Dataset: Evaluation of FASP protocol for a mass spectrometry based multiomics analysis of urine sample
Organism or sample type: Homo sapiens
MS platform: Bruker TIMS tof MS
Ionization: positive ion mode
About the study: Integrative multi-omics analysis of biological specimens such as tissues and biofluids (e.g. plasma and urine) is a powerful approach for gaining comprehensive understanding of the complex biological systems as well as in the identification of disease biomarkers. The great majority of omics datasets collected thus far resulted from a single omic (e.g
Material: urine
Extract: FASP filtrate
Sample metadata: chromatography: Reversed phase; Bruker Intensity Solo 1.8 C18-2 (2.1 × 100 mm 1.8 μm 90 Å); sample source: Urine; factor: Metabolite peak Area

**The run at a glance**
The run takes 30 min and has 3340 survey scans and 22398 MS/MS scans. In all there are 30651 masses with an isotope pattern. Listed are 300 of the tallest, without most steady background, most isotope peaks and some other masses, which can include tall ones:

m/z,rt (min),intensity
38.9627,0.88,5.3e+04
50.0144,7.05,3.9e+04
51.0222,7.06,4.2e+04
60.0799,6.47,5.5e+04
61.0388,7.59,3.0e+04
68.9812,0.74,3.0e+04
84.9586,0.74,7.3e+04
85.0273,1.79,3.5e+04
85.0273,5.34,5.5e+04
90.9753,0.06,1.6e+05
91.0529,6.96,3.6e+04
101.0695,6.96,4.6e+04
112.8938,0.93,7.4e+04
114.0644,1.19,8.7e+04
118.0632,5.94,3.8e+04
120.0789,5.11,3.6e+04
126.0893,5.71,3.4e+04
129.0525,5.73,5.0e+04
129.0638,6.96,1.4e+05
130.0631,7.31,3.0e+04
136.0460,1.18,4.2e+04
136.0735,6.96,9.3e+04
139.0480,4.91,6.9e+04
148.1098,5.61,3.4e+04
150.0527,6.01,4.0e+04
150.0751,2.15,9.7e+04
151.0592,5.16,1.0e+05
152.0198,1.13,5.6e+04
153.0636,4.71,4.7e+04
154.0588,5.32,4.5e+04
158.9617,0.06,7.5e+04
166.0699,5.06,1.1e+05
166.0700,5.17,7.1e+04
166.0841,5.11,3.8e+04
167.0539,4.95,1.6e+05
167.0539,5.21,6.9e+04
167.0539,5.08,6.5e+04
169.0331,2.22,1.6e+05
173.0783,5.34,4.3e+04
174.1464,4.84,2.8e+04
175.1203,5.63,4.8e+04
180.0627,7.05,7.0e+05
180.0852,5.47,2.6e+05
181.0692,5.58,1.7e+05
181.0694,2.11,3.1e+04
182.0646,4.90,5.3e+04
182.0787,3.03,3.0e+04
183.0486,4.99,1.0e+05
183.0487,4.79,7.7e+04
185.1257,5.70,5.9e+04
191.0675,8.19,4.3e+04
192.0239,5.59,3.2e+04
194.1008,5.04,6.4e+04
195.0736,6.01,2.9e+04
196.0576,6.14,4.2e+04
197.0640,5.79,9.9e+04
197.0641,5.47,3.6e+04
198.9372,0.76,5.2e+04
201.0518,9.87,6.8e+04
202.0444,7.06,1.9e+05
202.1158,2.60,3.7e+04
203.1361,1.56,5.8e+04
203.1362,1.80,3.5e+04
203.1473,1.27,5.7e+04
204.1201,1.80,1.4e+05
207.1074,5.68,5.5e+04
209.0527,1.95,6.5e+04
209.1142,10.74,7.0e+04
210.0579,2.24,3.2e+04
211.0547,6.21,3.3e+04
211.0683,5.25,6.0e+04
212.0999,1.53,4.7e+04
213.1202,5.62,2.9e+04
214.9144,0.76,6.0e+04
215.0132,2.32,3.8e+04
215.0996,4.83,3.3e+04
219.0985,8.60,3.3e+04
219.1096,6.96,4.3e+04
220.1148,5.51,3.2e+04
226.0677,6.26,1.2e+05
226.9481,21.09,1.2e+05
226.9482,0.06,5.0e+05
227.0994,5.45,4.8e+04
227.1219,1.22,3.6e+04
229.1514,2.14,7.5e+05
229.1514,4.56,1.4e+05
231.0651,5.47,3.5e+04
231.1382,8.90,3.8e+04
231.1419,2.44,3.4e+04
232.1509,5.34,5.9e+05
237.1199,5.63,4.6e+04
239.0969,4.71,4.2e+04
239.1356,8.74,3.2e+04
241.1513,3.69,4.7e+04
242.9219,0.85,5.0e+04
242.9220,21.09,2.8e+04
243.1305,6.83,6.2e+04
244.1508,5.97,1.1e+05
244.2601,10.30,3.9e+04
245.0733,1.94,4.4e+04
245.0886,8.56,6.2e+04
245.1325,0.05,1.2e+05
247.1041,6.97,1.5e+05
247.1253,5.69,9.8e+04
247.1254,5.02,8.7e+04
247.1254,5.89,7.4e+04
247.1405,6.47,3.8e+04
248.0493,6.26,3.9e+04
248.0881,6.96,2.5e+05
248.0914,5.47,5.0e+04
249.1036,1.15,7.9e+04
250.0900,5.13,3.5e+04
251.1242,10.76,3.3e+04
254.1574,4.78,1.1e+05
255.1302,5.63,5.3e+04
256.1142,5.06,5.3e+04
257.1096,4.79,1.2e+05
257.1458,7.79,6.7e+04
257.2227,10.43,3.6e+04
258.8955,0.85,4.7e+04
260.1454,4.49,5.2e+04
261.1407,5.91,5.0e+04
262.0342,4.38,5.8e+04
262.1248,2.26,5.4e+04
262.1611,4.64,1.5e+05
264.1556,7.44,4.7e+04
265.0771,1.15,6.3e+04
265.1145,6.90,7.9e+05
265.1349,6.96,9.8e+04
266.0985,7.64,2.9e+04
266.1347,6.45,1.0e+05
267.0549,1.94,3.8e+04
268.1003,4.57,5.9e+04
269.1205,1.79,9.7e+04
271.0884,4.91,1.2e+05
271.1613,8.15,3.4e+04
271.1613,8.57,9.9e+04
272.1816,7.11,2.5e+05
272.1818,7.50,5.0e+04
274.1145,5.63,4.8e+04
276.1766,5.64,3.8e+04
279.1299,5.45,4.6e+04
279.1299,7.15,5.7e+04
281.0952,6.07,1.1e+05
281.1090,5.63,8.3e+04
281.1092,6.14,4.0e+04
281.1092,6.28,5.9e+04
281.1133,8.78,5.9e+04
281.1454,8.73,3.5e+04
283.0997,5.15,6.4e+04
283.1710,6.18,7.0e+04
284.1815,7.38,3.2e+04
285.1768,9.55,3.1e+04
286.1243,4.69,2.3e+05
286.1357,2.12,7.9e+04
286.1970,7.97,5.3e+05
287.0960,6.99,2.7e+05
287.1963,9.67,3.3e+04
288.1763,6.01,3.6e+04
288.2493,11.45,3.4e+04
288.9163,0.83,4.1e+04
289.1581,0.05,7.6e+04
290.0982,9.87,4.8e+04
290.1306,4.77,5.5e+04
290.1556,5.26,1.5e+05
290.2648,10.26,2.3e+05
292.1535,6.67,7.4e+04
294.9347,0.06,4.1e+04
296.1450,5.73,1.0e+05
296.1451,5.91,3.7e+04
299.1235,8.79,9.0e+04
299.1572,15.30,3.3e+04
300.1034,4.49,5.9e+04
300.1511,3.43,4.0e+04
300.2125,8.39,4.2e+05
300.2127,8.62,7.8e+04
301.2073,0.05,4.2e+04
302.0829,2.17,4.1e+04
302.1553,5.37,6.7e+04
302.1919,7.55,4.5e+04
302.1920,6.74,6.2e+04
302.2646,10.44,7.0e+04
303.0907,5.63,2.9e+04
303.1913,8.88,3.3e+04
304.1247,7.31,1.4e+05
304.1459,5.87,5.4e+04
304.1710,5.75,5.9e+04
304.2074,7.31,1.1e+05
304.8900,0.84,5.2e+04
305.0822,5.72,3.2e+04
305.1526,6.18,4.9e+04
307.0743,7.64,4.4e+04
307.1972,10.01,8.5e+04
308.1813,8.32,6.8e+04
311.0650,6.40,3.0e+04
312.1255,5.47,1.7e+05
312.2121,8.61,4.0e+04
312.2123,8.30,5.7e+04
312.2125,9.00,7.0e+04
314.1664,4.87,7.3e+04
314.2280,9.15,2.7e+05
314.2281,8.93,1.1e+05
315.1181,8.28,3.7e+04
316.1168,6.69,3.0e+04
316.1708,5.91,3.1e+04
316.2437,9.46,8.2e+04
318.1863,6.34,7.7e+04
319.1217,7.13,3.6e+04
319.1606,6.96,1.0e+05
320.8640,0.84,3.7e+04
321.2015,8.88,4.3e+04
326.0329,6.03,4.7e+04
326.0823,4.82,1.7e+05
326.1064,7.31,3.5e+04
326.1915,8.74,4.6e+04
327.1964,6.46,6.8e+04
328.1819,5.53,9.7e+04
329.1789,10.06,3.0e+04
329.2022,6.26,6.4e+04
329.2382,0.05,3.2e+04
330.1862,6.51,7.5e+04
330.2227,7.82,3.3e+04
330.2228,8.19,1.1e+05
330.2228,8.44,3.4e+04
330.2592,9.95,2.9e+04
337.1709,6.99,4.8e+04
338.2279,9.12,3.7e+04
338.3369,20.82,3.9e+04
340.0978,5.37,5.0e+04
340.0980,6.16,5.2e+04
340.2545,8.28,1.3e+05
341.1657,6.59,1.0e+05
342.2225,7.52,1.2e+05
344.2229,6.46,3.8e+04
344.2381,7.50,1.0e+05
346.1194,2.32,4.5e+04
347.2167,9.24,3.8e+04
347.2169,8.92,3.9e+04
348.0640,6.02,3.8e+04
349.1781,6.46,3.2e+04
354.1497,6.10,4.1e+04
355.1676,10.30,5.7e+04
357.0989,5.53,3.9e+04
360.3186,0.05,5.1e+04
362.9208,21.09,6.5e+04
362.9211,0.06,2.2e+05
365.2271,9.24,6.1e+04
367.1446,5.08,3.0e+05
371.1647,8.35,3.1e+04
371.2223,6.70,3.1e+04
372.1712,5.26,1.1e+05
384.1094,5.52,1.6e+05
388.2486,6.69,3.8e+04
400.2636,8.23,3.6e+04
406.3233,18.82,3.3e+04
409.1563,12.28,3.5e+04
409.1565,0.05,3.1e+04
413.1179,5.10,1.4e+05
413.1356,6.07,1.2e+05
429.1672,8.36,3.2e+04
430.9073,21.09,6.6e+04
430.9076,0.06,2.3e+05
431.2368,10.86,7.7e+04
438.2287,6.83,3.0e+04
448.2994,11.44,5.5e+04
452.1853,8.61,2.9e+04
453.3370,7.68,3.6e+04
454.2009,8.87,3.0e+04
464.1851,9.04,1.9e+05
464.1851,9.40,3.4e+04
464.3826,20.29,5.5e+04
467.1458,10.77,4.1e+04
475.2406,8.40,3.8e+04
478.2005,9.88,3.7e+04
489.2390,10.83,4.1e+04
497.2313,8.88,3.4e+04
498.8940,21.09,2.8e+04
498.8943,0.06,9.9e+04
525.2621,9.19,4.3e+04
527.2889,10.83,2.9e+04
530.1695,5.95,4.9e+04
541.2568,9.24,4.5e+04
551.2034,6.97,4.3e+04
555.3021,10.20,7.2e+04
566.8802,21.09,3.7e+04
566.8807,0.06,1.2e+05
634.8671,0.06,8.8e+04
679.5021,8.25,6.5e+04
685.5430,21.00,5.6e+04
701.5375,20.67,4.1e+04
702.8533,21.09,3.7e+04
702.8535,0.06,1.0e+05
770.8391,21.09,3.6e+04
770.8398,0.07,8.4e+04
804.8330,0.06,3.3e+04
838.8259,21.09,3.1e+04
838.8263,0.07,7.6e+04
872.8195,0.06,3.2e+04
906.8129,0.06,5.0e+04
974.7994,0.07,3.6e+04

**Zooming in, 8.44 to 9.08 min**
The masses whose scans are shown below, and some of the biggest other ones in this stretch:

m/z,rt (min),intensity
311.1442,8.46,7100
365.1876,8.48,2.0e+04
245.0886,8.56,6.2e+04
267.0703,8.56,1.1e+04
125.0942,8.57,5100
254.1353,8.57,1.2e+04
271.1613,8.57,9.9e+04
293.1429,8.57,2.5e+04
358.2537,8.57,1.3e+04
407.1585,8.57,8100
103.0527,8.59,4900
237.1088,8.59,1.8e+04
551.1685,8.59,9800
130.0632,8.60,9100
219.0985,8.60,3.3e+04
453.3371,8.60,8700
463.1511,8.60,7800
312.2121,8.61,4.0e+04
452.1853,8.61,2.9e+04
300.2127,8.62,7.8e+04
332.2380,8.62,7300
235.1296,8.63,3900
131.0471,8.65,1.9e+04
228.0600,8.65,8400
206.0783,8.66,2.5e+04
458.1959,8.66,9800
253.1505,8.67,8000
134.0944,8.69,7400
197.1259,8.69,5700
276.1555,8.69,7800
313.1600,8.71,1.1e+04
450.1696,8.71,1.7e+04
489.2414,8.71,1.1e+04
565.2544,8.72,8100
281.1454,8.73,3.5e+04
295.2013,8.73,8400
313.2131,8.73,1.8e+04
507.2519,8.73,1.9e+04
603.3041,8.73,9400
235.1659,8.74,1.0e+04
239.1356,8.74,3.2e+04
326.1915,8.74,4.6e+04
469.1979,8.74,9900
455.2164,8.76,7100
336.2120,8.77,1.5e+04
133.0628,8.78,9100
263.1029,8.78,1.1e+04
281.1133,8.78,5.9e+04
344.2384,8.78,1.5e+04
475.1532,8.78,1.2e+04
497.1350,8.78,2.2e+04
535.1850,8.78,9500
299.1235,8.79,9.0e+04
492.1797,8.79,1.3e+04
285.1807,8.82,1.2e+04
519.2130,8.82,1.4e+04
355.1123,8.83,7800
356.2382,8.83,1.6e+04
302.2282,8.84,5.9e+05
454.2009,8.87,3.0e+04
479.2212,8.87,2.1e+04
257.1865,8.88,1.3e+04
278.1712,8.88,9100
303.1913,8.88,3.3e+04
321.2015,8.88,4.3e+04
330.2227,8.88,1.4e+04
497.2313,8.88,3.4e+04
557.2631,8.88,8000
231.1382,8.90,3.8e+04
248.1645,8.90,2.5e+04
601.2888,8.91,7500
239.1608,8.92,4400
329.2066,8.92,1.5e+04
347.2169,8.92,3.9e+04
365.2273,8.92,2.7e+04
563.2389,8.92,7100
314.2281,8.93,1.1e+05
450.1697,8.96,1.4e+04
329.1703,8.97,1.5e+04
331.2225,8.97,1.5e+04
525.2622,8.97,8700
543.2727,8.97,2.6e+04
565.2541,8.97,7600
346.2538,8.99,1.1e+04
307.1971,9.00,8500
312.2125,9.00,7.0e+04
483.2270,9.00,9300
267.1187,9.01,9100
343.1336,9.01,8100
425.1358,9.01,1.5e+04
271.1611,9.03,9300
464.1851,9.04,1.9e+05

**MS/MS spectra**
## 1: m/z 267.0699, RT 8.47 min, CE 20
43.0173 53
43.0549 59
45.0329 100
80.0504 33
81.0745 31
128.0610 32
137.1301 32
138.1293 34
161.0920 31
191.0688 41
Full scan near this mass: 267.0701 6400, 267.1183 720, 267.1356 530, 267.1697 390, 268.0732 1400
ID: Likely formula C13H12N2O3 ([M+Na]+, ion C13H12N2NaO3+). Likely class: Carboxylic acids and derivatives. Another ion of the same compound would help confirm this.
Fragment ions: 43.0173: C2H3O+ | 43.0549: C3H7+ | 45.0329: C2H5O+ | 80.0504: C5H6N+

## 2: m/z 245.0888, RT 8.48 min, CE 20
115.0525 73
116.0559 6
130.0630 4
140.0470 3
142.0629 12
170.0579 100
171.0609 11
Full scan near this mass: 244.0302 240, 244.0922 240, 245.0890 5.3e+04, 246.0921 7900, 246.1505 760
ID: Appears at about the same time as scan 1, and the two masses fit one molecule, C13H12N2O3, as [M+Na]+ there and [M+H]+ here. That would make the ion C13H13N2O3+.
Fragment ions: 115.0525: C9H7+ | 142.0629: C10H8N+ | 170.0579: C11H8NO+ (loss of C2H5NO2)

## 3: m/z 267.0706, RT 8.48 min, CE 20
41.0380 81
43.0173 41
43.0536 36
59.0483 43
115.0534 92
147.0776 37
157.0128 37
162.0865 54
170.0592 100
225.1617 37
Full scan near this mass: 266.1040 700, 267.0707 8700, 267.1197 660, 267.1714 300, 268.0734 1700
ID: Likely formula C13H12N2O3 ([M+Na]+, ion C13H12N2NaO3+). Likely class: Carboxylic acids and derivatives. Another ion of the same compound would help confirm this.
Fragment ions: 41.0380: C3H5+ | 43.0173: C2H3O+ | 43.0536: C3H7+ | 59.0483: C3H7O+ | 115.0534: C9H7+ | 170.0592: C11H8NO+ (loss of C2H4NNaO2)

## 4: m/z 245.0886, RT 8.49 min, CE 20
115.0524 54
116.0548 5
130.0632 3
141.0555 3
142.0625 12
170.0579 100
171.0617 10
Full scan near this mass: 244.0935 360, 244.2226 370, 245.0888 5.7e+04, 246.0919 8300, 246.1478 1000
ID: Appears at about the same time as scan 1, and the two masses fit one molecule, C13H12N2O3, as [M+Na]+ there and [M+H]+ here. So this ion is probably C13H13N2O3+.
Fragment ions: 115.0524: C9H7+ | 170.0579: C11H8NO+ (loss of C2H5NO2)

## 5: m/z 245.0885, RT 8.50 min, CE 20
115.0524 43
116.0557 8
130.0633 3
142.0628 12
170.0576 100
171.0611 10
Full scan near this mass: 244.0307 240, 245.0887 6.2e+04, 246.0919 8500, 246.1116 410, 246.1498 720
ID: Elutes with scan 1, and the two masses fit one molecule, C13H12N2O3, as [M+Na]+ there and [M+H]+ here. That would make the ion C13H13N2O3+.
Fragment ions: 115.0524: C9H7+ | 142.0628: C10H8N+ | 170.0576: C11H8NO+ (loss of C2H5NO2)

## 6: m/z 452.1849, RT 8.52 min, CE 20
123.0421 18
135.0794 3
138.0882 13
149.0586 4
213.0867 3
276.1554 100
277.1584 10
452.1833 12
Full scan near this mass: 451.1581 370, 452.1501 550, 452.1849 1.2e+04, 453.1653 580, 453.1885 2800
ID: The ion is C22H30NO9+. Likely class: Organooxygen compounds.
Fragment ions: 123.0421: C7H7O2+

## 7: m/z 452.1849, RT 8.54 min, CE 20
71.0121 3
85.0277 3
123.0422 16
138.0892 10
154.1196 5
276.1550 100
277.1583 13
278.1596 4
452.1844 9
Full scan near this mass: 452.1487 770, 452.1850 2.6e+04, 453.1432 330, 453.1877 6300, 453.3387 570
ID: Likely formula C22H29NO9 ([M+H]+, ion C22H30NO9+).
Structure candidates for C22H29NO9 [M+H]+, most likely first: O=C(O)C1OC(Oc2cc(CCC=CC(=O)N3CCCCC3)ccc2O)C(O)C(O)C1O (in silico) (0.08) | O=C(O)C1OC(Oc2ccc(CCC=CC(=O)N3CCCCC3)cc2O)C(O)C(O)C1O (in silico) (0.03) | none of these (0.89)
Fragment ions: 123.0422: C7H7O2+ | 138.0892: C8H12NO+ | 452.1844: precursor

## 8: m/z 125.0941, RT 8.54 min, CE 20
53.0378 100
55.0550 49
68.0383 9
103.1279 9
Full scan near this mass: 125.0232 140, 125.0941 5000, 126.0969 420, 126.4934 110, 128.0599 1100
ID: Best ion formula, uncertain: C8H13O+.
Structure candidates for C8H14O2 [M+H-H2O]+, most likely first: Isopropyl tiglate, CC=C(C)C(=O)OC(C)C (0.11) | none of these (0.89)
Fragment ions: 53.0378: C4H5+ (loss of C4H8O) | 55.0550: C4H7+ (loss of C4H6O)

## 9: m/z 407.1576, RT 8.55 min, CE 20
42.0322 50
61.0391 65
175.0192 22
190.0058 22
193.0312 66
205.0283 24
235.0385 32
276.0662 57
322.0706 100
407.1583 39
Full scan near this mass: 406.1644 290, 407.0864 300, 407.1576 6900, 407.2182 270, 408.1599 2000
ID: Low-mass fragments fit 42.0322 C2H4N+. Formula: undetermined. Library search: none.

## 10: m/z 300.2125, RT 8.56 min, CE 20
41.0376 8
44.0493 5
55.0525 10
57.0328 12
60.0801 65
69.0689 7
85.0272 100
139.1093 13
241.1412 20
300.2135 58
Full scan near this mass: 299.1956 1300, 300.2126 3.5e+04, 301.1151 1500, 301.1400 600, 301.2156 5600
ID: The ion is C16H30NO4+. Likely class: Fatty Acyls.
Fragment ions: 41.0376: C3H5+ | 44.0493: C2H6N+ | 55.0525: C4H7+ | 57.0328: C3H5O+ | 60.0801: C3H10N+ | 69.0689: C5H9+ | 85.0272: C4H5O2+ | 139.1093: C9H15O+ | 241.1412: C13H21O4+ (loss of C3H9N) | 300.2135: precursor

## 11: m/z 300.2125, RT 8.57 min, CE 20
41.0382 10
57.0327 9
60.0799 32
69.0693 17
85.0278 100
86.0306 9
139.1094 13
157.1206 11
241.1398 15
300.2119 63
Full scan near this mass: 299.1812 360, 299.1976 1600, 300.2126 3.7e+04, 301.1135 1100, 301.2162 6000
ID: The ion is C16H30NO4+. Likely class: Fatty Acyls.
Fragment ions: 41.0382: C3H5+ | 57.0327: C3H5O+ | 60.0799: C3H10N+ | 69.0693: C5H9+ | 85.0278: C4H5O2+ | 139.1094: C9H15O+ | 157.1206: C9H17O2+ | 241.1398: C13H21O4+ (loss of C3H9N) | 300.2119: precursor

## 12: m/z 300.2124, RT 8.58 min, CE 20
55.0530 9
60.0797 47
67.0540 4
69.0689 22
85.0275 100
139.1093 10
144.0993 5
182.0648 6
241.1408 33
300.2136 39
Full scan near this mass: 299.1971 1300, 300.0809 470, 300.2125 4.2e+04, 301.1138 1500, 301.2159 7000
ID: The ion is C16H30NO4+. Likely class: Fatty Acyls.
Fragment ions: 55.0530: C4H7+ | 60.0797: C3H10N+ | 67.0540: C5H7+ | 69.0689: C5H9+ | 85.0275: C4H5O2+ | 139.1093: C9H15O+ | 144.0993: C7H14NO2+ | 241.1408: C13H21O4+ (loss of C3H9N) | 300.2136: precursor

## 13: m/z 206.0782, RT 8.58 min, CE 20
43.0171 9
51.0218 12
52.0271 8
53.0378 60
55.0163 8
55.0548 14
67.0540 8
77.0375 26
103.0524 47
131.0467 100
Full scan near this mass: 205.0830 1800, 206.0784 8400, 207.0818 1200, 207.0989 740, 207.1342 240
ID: The ion is C11H12NO3+.
Fragment ions: 43.0171: C2H3O+ | 51.0218: C4H3+ | 53.0378: C4H5+ | 55.0163: C3H3O+ | 55.0548: C4H7+ | 67.0540: C5H7+ | 77.0375: C6H5+ | 103.0524: C8H7+ | 131.0467: C9H7O+ (loss of C2H5NO2)

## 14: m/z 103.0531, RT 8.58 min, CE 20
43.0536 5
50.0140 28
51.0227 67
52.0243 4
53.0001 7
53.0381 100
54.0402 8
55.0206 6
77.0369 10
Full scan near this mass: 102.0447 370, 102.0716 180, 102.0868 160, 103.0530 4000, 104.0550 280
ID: Best ion formula, uncertain: C8H7+.
Fragment ions: 51.0227: C4H3+ (loss of C4H4) | 53.0381: C4H5+ (loss of C4H2) | 77.0369: C6H5+ (loss of C2H2)

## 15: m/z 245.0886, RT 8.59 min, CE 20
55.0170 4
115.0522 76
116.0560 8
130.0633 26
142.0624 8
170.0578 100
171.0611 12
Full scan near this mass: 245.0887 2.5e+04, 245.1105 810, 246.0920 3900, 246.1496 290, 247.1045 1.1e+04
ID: Appears at about the same time as scan 1, and the two masses fit one molecule, C13H12N2O3, as [M+Na]+ there and [M+H]+ here. That would make the ion C13H13N2O3+.
Fragment ions: 115.0522: C9H7+ | 130.0633: C9H8N+ | 170.0578: C11H8NO+ (loss of C2H5NO2)

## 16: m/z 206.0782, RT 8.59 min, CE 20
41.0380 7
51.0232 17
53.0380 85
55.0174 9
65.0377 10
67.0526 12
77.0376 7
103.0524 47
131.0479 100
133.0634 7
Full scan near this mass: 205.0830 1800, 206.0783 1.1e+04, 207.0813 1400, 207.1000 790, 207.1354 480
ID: The ion is C11H12NO3+.
Fragment ions: 41.0380: C3H5+ | 51.0232: C4H3+ | 53.0380: C4H5+ | 55.0174: C3H3O+ | 65.0377: C5H5+ | 67.0526: C5H7+ | 77.0376: C6H5+ | 103.0524: C8H7+ | 131.0479: C9H7O+ (loss of C2H5NO2) | 133.0634: C9H9O+ (loss of C2H3NO2)

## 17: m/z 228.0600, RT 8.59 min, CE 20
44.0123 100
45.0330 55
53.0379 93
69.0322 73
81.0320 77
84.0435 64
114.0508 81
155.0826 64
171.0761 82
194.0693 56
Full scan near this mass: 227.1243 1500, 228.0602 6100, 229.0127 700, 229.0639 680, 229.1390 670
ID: Tentatively N-Cinnamoylglycine, O=C(O)CNC(=O)C=Cc1ccccc1 or a related isomer (C11H11NO3, [M+Na]+). Another ion of the same compound would help confirm this.
Fragment ions: 44.0123: CH2NO+ | 45.0330: C2H5O+ | 53.0379: C4H5+

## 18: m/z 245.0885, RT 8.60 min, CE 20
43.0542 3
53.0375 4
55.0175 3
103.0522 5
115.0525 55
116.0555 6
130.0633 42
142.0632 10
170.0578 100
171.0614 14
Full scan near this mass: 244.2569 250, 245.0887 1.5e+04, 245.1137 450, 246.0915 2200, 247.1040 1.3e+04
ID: Appears at about the same time as scan 1, and the two masses fit one molecule, C13H12N2O3, as [M+Na]+ there and [M+H]+ here. The ion is then C13H13N2O3+.
Fragment ions: 103.0522: C8H7+ | 115.0525: C9H7+ | 130.0633: C9H8N+ | 142.0632: C10H8N+ | 170.0578: C11H8NO+ (loss of C2H5NO2)

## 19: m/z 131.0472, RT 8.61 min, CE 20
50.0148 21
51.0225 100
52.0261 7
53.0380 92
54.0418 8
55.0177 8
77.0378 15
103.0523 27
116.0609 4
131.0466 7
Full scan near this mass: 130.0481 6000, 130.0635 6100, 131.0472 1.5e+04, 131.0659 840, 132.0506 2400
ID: Comes out with scan 13, whose fragments include this mass, so it may be a piece broken off in the ion source. Going by this scan only: The ion is C9H7O+. May be an in-source fragment.
Fragment ions: 51.0225: C4H3+ (loss of C5H4O) | 55.0177: C3H3O+ (loss of C6H4) | 77.0378: C6H5+ (loss of C3H2O) | 103.0523: C8H7+ (loss of CO) | 131.0466: precursor

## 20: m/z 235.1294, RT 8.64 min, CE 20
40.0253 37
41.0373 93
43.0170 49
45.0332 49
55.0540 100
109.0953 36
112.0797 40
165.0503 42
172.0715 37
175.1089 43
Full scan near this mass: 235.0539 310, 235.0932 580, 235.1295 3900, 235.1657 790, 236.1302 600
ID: The ion is C14H19O3+. May be an in-source fragment.
Fragment ions: 41.0373: C3H5+ | 43.0170: C2H3O+ | 45.0332: C2H5O+ | 55.0540: C4H7+ | 175.1089: C12H15O+ (loss of C2H4O2)

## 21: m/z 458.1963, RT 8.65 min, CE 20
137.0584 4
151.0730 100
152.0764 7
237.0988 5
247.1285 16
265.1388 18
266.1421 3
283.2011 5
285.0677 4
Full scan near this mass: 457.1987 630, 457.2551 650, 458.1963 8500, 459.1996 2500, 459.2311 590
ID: Likely formula C21H28O10 ([M+NH4]+, ion C21H32NO10+).
Structure candidates for C21H28O10 [M+NH4]+, most likely first: gamma-CEHC glucuronide, Cc1c(OC2OC(C(=O)O)C(O)C(O)C2O)cc2c(c1C)OC(C)(CCC(=O)O)CC2 (0.45) | none of these (0.55)
Fragment ions: 151.0730: C9H11O2+ | 283.2011: C20H27O+

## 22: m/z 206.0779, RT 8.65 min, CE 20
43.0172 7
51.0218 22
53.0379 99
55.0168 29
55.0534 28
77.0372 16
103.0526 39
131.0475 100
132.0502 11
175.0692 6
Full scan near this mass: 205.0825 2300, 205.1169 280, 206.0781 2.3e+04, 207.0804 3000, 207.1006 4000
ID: Elutes with scan 17, and together they fit one molecule, C11H11NO3, as [M+Na]+ there and [M+H]+ here. The ion is then C11H12NO3+.
Fragment ions: 43.0172: C2H3O+ | 51.0218: C4H3+ | 53.0379: C4H5+ | 55.0168: C3H3O+ | 55.0534: C4H7+ | 77.0372: C6H5+ | 103.0526: C8H7+ | 131.0475: C9H7O+ (loss of C2H5NO2)

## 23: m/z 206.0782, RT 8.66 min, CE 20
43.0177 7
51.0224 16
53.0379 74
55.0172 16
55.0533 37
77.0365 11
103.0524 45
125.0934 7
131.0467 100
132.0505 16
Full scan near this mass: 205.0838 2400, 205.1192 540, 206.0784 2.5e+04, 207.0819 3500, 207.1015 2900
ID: Elutes with scan 17, and the two masses fit one molecule, C11H11NO3, as [M+Na]+ there and [M+H]+ here. The ion is then C11H12NO3+.
Fragment ions: 43.0177: C2H3O+ | 51.0224: C4H3+ | 53.0379: C4H5+ | 55.0172: C3H3O+ | 55.0533: C4H7+ | 77.0365: C6H5+ | 103.0524: C8H7+ | 131.0467: C9H7O+ (loss of C2H5NO2)

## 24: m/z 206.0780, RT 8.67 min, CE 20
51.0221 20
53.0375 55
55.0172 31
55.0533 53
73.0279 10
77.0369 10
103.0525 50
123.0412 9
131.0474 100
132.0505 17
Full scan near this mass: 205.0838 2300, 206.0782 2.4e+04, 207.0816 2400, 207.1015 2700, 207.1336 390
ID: Elutes with scan 17, and together they fit one molecule, C11H11NO3, as [M+Na]+ there and [M+H]+ here. The ion is then C11H12NO3+.
Fragment ions: 51.0221: C4H3+ | 53.0375: C4H5+ | 55.0172: C3H3O+ | 55.0533: C4H7+ | 73.0279: C3H5O2+ | 77.0369: C6H5+ | 103.0525: C8H7+ | 131.0474: C9H7O+ (loss of C2H5NO2)

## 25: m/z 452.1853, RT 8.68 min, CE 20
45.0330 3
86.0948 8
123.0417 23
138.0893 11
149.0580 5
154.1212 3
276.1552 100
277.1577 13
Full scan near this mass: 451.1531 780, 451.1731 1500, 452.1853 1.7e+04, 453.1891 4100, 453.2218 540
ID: Likely formula C22H29NO9 ([M+H]+, ion C22H30NO9+). Likely class: Organooxygen compounds.
Structure candidates for C22H29NO9 [M+H]+, most likely first: O=C(O)C1OC(Oc2cc(CCC=CC(=O)N3CCCCC3)ccc2O)C(O)C(O)C1O (in silico) (0.08) | O=C(O)C1OC(Oc2ccc(CCC=CC(=O)N3CCCCC3)cc2O)C(O)C(O)C1O (in silico) (0.03) | none of these (0.89)
Fragment ions: 86.0948: C5H12N+ | 123.0417: C7H7O2+ | 138.0893: C8H12NO+ | 149.0580: C9H9O2+

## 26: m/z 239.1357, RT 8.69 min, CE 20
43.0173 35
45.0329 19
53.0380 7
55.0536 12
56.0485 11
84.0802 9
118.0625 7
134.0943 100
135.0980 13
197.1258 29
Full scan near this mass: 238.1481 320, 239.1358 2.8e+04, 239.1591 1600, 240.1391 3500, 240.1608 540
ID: Likely formula C12H18N2O3 ([M+H]+, ion C12H19N2O3+). Likely class: Carboxylic acids and derivatives.
Structure candidates for C12H18N2O3 [M+H]+, most likely first: CC(=O)NC(CCCCn1cccc1)C(=O)O (in silico) (0.12) | CC(=O)c1cccn1CCCCC(N)C(=O)O (in silico) (0.07) | none of these (0.81)
Fragment ions: 43.0173: C2H3O+ | 45.0329: C2H5O+ | 53.0380: C4H5+ | 55.0536: C4H7+ | 56.0485: C3H6N+ | 84.0802: C5H10N+ | 134.0943: C9H12N+ | 197.1258: C10H17N2O2+ (loss of C2H2O)

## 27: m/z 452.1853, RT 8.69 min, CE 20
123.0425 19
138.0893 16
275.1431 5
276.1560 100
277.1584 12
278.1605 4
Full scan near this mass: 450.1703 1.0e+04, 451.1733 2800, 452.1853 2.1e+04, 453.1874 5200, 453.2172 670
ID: Likely formula C22H29NO9 ([M+H]+, ion C22H30NO9+). Likely class: Organooxygen compounds.
Structure candidates for C22H29NO9 [M+H]+, most likely first: O=C(O)C1OC(Oc2cc(CCC=CC(=O)N3CCCCC3)ccc2O)C(O)C(O)C1O (in silico) (0.08) | O=C(O)C1OC(Oc2ccc(CCC=CC(=O)N3CCCCC3)cc2O)C(O)C(O)C1O (in silico) (0.03) | none of these (0.89)
Fragment ions: 123.0425: C7H7O2+ | 138.0893: C8H12NO+ | 275.1431: C20H19O+ | 276.1560: C16H22NO3+

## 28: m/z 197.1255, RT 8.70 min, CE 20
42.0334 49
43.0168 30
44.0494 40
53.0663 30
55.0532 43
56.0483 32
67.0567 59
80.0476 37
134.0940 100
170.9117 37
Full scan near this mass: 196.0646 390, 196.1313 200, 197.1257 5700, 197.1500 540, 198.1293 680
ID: The ion is C10H17N2O2+. May be an in-source fragment.
Fragment ions: 42.0334: C2H4N+ | 43.0168: C2H3O+ | 44.0494: C2H6N+ | 55.0532: C4H7+ | 56.0483: C3H6N+ | 80.0476: C5H6N+ | 134.0940: C9H12N+ (loss of CH5NO2)

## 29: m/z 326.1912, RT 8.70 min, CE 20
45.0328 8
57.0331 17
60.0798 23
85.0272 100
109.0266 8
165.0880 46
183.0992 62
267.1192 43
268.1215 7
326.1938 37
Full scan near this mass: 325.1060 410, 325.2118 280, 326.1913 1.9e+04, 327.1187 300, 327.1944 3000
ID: Best ion formula, uncertain: C17H28NO5+.
Fragment ions: 45.0328: C2H5O+ | 57.0331: C3H5O+ | 60.0798: C3H10N+ | 85.0272: C4H5O2+ | 109.0266: C6H5O2+ | 183.0992: C10H15O3+ | 267.1192: C14H19O5+ (loss of C3H9N) | 326.1938: precursor

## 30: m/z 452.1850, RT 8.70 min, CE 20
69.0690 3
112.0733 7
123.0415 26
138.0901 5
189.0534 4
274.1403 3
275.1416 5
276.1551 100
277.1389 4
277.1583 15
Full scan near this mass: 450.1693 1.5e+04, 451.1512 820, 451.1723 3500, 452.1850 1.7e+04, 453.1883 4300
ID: The ion is C22H30NO9+. Likely class: Organooxygen compounds.
Fragment ions: 112.0733: C6H10NO+ | 138.0901: C8H12NO+ | 189.0534: C11H9O3+ | 275.1416: C20H19O+

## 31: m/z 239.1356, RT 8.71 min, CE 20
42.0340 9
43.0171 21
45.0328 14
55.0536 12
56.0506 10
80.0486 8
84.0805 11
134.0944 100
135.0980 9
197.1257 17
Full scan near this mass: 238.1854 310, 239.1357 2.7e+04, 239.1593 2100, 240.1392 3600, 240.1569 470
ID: Likely formula C12H18N2O3 ([M+H]+, ion C12H19N2O3+).
Structure candidates for C12H18N2O3 [M+H]+, most likely first: CC(=O)NC(CCCCn1cccc1)C(=O)O (in silico) (0.12) | CC(=O)c1cccn1CCCCC(N)C(=O)O (in silico) (0.07) | none of these (0.81)
Fragment ions: 42.0340: C2H4N+ | 43.0171: C2H3O+ | 45.0328: C2H5O+ | 55.0536: C4H7+ | 56.0506: C3H6N+ | 80.0486: C5H6N+ | 84.0805: C5H10N+ | 134.0944: C9H12N+ | 197.1257: C10H17N2O2+ (loss of C2H2O)

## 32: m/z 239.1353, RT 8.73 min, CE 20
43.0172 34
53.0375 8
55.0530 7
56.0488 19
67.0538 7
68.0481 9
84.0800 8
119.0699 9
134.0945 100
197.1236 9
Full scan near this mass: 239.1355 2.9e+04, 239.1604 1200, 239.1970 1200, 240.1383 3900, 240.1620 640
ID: Likely formula C12H18N2O3 ([M+H]+, ion C12H19N2O3+). Likely class: Carboxylic acids and derivatives.
Structure candidates for C12H18N2O3 [M+H]+, most likely first: CC(=O)NC(CCCCn1cccc1)C(=O)O (in silico) (0.12) | CC(=O)c1cccn1CCCCC(N)C(=O)O (in silico) (0.07) | none of these (0.81)
Fragment ions: 43.0172: C2H3O+ | 53.0375: C4H5+ | 55.0530: C4H7+ | 56.0488: C3H6N+ | 67.0538: C5H7+ | 68.0481: C4H6N+ | 84.0800: C5H10N+ | 119.0699: C5H11O3+ | 134.0945: C9H12N+

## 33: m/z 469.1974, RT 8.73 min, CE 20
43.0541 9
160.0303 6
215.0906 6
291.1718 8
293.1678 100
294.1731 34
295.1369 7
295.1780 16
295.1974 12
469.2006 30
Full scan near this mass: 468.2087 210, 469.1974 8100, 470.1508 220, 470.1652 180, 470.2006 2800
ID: Best ion formula, uncertain: C21H34NaO10+. This scan alone may not settle the call.
Fragment ions: 43.0541: C3H7+ | 215.0906: C10H15O5+ | 293.1678: C15H26NaO4+ | 295.1369: C12H23O8+ | 469.2006: precursor

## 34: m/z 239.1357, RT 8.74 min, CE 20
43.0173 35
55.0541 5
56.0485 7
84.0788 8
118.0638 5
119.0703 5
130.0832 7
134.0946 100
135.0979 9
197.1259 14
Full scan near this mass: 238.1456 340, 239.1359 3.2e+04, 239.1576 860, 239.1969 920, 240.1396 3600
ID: Likely formula C12H18N2O3 ([M+H]+, ion C12H19N2O3+). Likely class: Carboxylic acids and derivatives.
Structure candidates for C12H18N2O3 [M+H]+, most likely first: CC(=O)NC(CCCCn1cccc1)C(=O)O (in silico) (0.12) | CC(=O)c1cccn1CCCCC(N)C(=O)O (in silico) (0.07) | none of these (0.81)
Fragment ions: 43.0173: C2H3O+ | 55.0541: C4H7+ | 56.0485: C3H6N+ | 84.0788: C5H10N+ | 118.0638: C8H8N+ | 119.0703: C5H11O3+ | 134.0946: C9H12N+ | 197.1259: C10H17N2O2+ (loss of C2H2O)

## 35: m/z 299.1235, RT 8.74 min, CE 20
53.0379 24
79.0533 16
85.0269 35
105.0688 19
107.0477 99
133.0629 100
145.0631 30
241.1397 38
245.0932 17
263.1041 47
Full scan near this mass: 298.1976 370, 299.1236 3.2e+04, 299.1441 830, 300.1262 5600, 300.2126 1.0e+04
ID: [M+H]+ of C18H18O4: Enterolactone, O=C1OCC(Cc2cccc(O)c2)C1Cc1cccc(O)c1, or an isomer much like it.
Structure candidates for C18H18O4 [M+H]+, most likely first: Enterolactone, O=C1OCC(Cc2cccc(O)c2)C1Cc1cccc(O)c1 (0.25) | 4,5-bis[(3-hydroxyphenyl)methyl]oxolan-3-one, O=C1COC(Cc2cccc(O)c2)C1Cc1cccc(O)c1 (0.04) | none of these (0.71)
Fragment ions: 53.0379: C4H5+ | 79.0533: C6H7+ | 85.0269: C4H5O2+ | 105.0688: C8H9+ | 107.0477: C7H7O+ | 133.0629: C9H9O+ | 145.0631: C10H9O+ | 245.0932: C18H13O+ (loss of 3 H2O) | 263.1041: C18H15O2+ (loss of 2 H2O)

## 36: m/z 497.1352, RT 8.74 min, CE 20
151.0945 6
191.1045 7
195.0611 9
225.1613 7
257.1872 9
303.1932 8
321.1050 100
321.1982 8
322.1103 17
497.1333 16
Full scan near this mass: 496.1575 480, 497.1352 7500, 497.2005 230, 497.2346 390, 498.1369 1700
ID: Likely formula C24H26O10 ([M+Na]+, ion C24H26NaO10+). Likely class: Lignan glycosides. Another ion of the same compound would help confirm this.
Fragment ions: 151.0945: C6H15O4+ | 195.0611: C8H12NaO4+ | 321.1050: C18H18NaO4+ | 497.1333: precursor

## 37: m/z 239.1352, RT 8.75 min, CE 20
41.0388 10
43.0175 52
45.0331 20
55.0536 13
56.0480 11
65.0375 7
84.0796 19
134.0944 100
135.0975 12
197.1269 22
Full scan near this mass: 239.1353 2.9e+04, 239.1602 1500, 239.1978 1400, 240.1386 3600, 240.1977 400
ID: Likely formula C12H18N2O3 ([M+H]+, ion C12H19N2O3+). Likely class: Carboxylic acids and derivatives.
Structure candidates for C12H18N2O3 [M+H]+, most likely first: CC(=O)NC(CCCCn1cccc1)C(=O)O (in silico) (0.12) | CC(=O)c1cccn1CCCCC(N)C(=O)O (in silico) (0.07) | none of these (0.81)
Fragment ions: 41.0388: C3H5+ | 43.0175: C2H3O+ | 45.0331: C2H5O+ | 55.0536: C4H7+ | 56.0480: C3H6N+ | 65.0375: C5H5+ | 84.0796: C5H10N+ | 134.0944: C9H12N+ | 197.1269: C10H17N2O2+ (loss of C2H2O)

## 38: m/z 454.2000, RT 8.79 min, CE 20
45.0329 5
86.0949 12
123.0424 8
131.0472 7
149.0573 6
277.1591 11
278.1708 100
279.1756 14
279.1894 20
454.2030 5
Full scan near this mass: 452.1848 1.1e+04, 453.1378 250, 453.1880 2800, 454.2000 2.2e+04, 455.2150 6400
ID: Likely formula C22H31NO9 ([M+H]+, ion C22H32NO9+). Likely class: Organooxygen compounds.
Structure candidates for C22H31NO9 [M+H]+, most likely first: O=C(O)C1OC(Oc2cc(CCCCC(=O)N3CCCCC3)ccc2O)C(O)C(O)C1O (in silico) (0.10) | O=C(O)C1OC(Oc2ccc(CCCCC(=O)N3CCCCC3)cc2O)C(O)C(O)C1O (in silico) (0.07) | none of these (0.83)
Fragment ions: 45.0329: C2H5O+ | 86.0949: C5H12N+ | 123.0424: C7H7O2+ | 131.0472: C9H7O+ | 149.0573: C9H9O2+ | 277.1591: C20H21O+ | 454.2030: precursor

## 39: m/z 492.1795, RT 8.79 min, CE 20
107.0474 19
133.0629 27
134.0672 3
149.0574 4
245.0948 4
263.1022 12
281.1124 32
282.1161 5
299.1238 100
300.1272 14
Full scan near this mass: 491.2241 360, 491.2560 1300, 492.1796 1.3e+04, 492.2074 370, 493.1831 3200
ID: Appears at about the same time as scan 36, and together they fit one molecule, C24H26O10, as [M+Na]+ there and [M+NH4]+ here. The ion is then C24H30NO10+.
Fragment ions: 107.0474: C7H7O+ | 133.0629: C9H9O+ | 149.0574: C9H9O2+ | 245.0948: C18H13O+ | 263.1022: C18H15O2+ | 299.1238: C18H19O4+

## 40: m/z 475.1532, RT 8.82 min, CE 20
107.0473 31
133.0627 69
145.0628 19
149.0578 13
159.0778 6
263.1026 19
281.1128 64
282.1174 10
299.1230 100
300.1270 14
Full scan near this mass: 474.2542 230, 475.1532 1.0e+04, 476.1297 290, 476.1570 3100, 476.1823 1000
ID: Appears at about the same time as scan 36, and the two masses fit one molecule, C24H26O10, as [M+Na]+ there and [M+H]+ here. That would make the ion C24H27O10+.
Structure candidates for C24H26O10 [M+H]+, most likely first: Enterolactone 3''-glucuronide, O=C1OCC(Cc2cccc(OC3OC(C(=O)O)C(O)C(O)C3O)c2)C1Cc1cccc(O)c1 (0.36) | Enterolactone 3'-glucuronide, O=C1OCC(Cc2cccc(O)c2)C1Cc1cccc(OC2OC(C(=O)O)C(O)C(O)C2O)c1 (0.32) | none of these (0.32)
Fragment ions: 107.0473: C7H7O+ | 133.0627: C9H9O+ | 145.0628: C10H9O+ | 149.0578: C9H9O2+ | 159.0778: C11H11O+ | 263.1026: C18H15O2+ | 281.1128: C18H17O3+ | 299.1230: C18H19O4+

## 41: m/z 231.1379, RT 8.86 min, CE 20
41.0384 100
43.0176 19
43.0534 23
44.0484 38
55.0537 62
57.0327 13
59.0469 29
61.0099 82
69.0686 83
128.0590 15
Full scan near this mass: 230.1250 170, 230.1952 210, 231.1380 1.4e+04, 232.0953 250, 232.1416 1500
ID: The ion is C12H23O2S+. This scan alone may not settle the call.
Fragment ions: 41.0384: C3H5+ | 43.0176: C2H3O+ | 43.0534: C3H7+ | 55.0537: C4H7+ | 57.0327: C3H5O+ | 61.0099: C2H5S+ | 69.0686: C5H9+

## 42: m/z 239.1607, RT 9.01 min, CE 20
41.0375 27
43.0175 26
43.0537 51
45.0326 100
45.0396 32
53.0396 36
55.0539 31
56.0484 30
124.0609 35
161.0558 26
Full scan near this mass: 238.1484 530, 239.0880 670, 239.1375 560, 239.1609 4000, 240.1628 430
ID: The ion is C14H23O3+. This scan alone may not settle the call.
Fragment ions: 41.0375: C3H5+ | 43.0175: C2H3O+ | 43.0537: C3H7+ | 45.0326: C2H5O+ | 53.0396: C4H5+ | 55.0539: C4H7+

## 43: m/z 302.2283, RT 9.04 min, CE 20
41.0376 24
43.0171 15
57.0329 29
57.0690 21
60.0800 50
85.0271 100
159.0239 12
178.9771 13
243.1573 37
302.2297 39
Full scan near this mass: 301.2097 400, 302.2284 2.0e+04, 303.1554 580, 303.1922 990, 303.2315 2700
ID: Likely the lipid CAR 9:0 (C16H31NO4, [M+H]+).
Fragment ions: 41.0376: C3H5+ | 43.0171: C2H3O+ | 57.0329: C3H5O+ | 57.0690: C4H9+ | 60.0800: C3H10N+ | 85.0271: C4H5O2+ | 243.1573: C13H23O4+ (loss of C3H9N) | 302.2297: precursor

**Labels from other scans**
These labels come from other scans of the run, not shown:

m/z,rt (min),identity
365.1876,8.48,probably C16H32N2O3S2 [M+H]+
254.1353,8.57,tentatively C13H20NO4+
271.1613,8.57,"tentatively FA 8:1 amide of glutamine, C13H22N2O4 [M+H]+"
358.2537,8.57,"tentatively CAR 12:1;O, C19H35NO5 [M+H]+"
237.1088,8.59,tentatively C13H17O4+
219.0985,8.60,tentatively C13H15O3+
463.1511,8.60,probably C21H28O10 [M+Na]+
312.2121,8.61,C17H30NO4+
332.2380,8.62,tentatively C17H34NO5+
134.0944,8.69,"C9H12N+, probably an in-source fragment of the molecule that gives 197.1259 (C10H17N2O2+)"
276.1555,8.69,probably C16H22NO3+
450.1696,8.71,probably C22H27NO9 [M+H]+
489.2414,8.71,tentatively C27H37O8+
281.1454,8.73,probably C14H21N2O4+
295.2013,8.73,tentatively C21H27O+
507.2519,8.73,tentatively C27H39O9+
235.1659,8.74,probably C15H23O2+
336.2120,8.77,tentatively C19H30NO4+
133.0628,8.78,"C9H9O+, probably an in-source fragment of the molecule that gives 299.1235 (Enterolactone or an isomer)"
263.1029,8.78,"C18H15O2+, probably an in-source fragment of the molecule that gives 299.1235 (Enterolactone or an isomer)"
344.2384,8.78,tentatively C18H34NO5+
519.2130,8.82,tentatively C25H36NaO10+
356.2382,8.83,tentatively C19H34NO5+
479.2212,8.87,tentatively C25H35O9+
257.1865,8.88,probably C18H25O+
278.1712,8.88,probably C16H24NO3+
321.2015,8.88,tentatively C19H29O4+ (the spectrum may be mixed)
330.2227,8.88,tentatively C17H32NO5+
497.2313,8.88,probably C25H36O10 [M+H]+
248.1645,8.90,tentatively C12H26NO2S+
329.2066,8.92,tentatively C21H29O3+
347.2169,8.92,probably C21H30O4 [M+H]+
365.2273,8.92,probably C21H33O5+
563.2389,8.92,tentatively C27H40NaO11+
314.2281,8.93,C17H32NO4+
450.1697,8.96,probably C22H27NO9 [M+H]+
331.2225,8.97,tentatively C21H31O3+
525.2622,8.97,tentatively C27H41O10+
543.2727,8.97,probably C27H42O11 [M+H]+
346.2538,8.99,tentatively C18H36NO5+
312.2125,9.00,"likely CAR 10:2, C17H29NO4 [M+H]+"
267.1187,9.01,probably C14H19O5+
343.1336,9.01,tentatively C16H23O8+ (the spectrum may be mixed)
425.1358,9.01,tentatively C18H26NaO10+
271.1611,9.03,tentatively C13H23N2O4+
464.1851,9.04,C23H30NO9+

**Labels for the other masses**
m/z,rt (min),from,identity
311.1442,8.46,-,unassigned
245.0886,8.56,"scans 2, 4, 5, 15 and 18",probably C13H12N2O3 [M+H]+
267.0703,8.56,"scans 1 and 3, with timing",probably [M+Na]+ of the molecule that gives 245.0886 (C13H12N2O3)
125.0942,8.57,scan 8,tentatively C8H13O+
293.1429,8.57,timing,probably [M+Na]+ of the molecule that gives 271.1613 (tentatively FA 8:1 amide of glutamine)
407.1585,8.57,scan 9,unassigned
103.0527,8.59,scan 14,tentatively C8H7+
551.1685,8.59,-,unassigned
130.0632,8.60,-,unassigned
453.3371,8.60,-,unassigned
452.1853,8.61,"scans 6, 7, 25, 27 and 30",probably C22H29NO9 [M+H]+
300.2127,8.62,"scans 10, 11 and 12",C16H30NO4+
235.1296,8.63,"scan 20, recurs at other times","probably C14H19O3+ (perhaps background, or a peak's tail)"
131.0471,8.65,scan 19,C9H7O+
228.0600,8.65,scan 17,"tentatively N-Cinnamoylglycine or an isomer, C11H11NO3 [M+Na]+"
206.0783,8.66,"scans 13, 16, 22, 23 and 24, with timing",probably [M+H]+ of the molecule that gives 228.0600 (tentatively N-Cinnamoylglycine or an isomer)
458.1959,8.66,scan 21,probably C21H28O10 [M+NH4]+
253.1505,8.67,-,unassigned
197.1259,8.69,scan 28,probably C10H17N2O2+
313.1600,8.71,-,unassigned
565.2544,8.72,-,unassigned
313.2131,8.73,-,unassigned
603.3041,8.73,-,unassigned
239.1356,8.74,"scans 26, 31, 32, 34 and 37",probably C12H18N2O3 [M+H]+
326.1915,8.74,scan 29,tentatively C17H28NO5+
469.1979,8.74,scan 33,tentatively C21H34NaO10+
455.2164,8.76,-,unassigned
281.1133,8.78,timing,probably [M+H-H2O]+ of the molecule that gives 299.1235 (Enterolactone or an isomer)
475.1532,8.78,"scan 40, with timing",probably [M+H]+ of the molecule that gives 497.1350 (C24H26O10)
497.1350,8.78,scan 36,probably C24H26O10 [M+Na]+
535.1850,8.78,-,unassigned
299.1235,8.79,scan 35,"Enterolactone or an isomer, C18H18O4 [M+H]+"
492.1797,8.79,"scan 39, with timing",probably [M+NH4]+ of the molecule that gives 497.1350 (C24H26O10)
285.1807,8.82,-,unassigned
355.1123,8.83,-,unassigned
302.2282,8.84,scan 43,"likely CAR 9:0, C16H31NO4 [M+H]+"
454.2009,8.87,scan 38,probably C22H31NO9 [M+H]+
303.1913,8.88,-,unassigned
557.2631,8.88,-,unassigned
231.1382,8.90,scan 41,probably C12H23O2S+
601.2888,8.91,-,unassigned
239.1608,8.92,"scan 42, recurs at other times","probably C14H23O3+ (perhaps background, or a peak's tail)"
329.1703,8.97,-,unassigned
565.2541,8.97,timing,probably [M+Na]+ of the molecule that gives 543.2727 (C27H42O11)
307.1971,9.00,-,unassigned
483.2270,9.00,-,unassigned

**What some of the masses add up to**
- At 8.56 min, 2 masses probably come from one molecule, C13H12N2O3: 245.0886 [M+H]+ and 267.0703 [M+Na]+.
- At 8.57 min, 2 masses probably come from one molecule, tentatively FA 8:1 amide of glutamine (C13H22N2O4): 271.1613 [M+H]+ and 293.1429 [M+Na]+.
- At 8.65 min, 2 masses probably come from one molecule, tentatively N-Cinnamoylglycine or an isomer (C11H11NO3): 228.0600 [M+Na]+ and 206.0783 [M+H]+.
- At 8.78 min, 3 masses probably come from one molecule, C24H26O10: 497.1350 [M+Na]+, 475.1532 [M+H]+ and 492.1797 [M+NH4]+.
- At 8.79 min, 4 masses probably come from one molecule, Enterolactone or an isomer (C18H18O4): 299.1235 [M+H]+, 281.1133 [M+H-H2O]+, 133.0628 fragment and 263.1029 fragment.
- At 8.97 min, 2 masses probably come from one molecule, C27H42O11: 543.2727 [M+H]+ and 565.2541 [M+Na]+.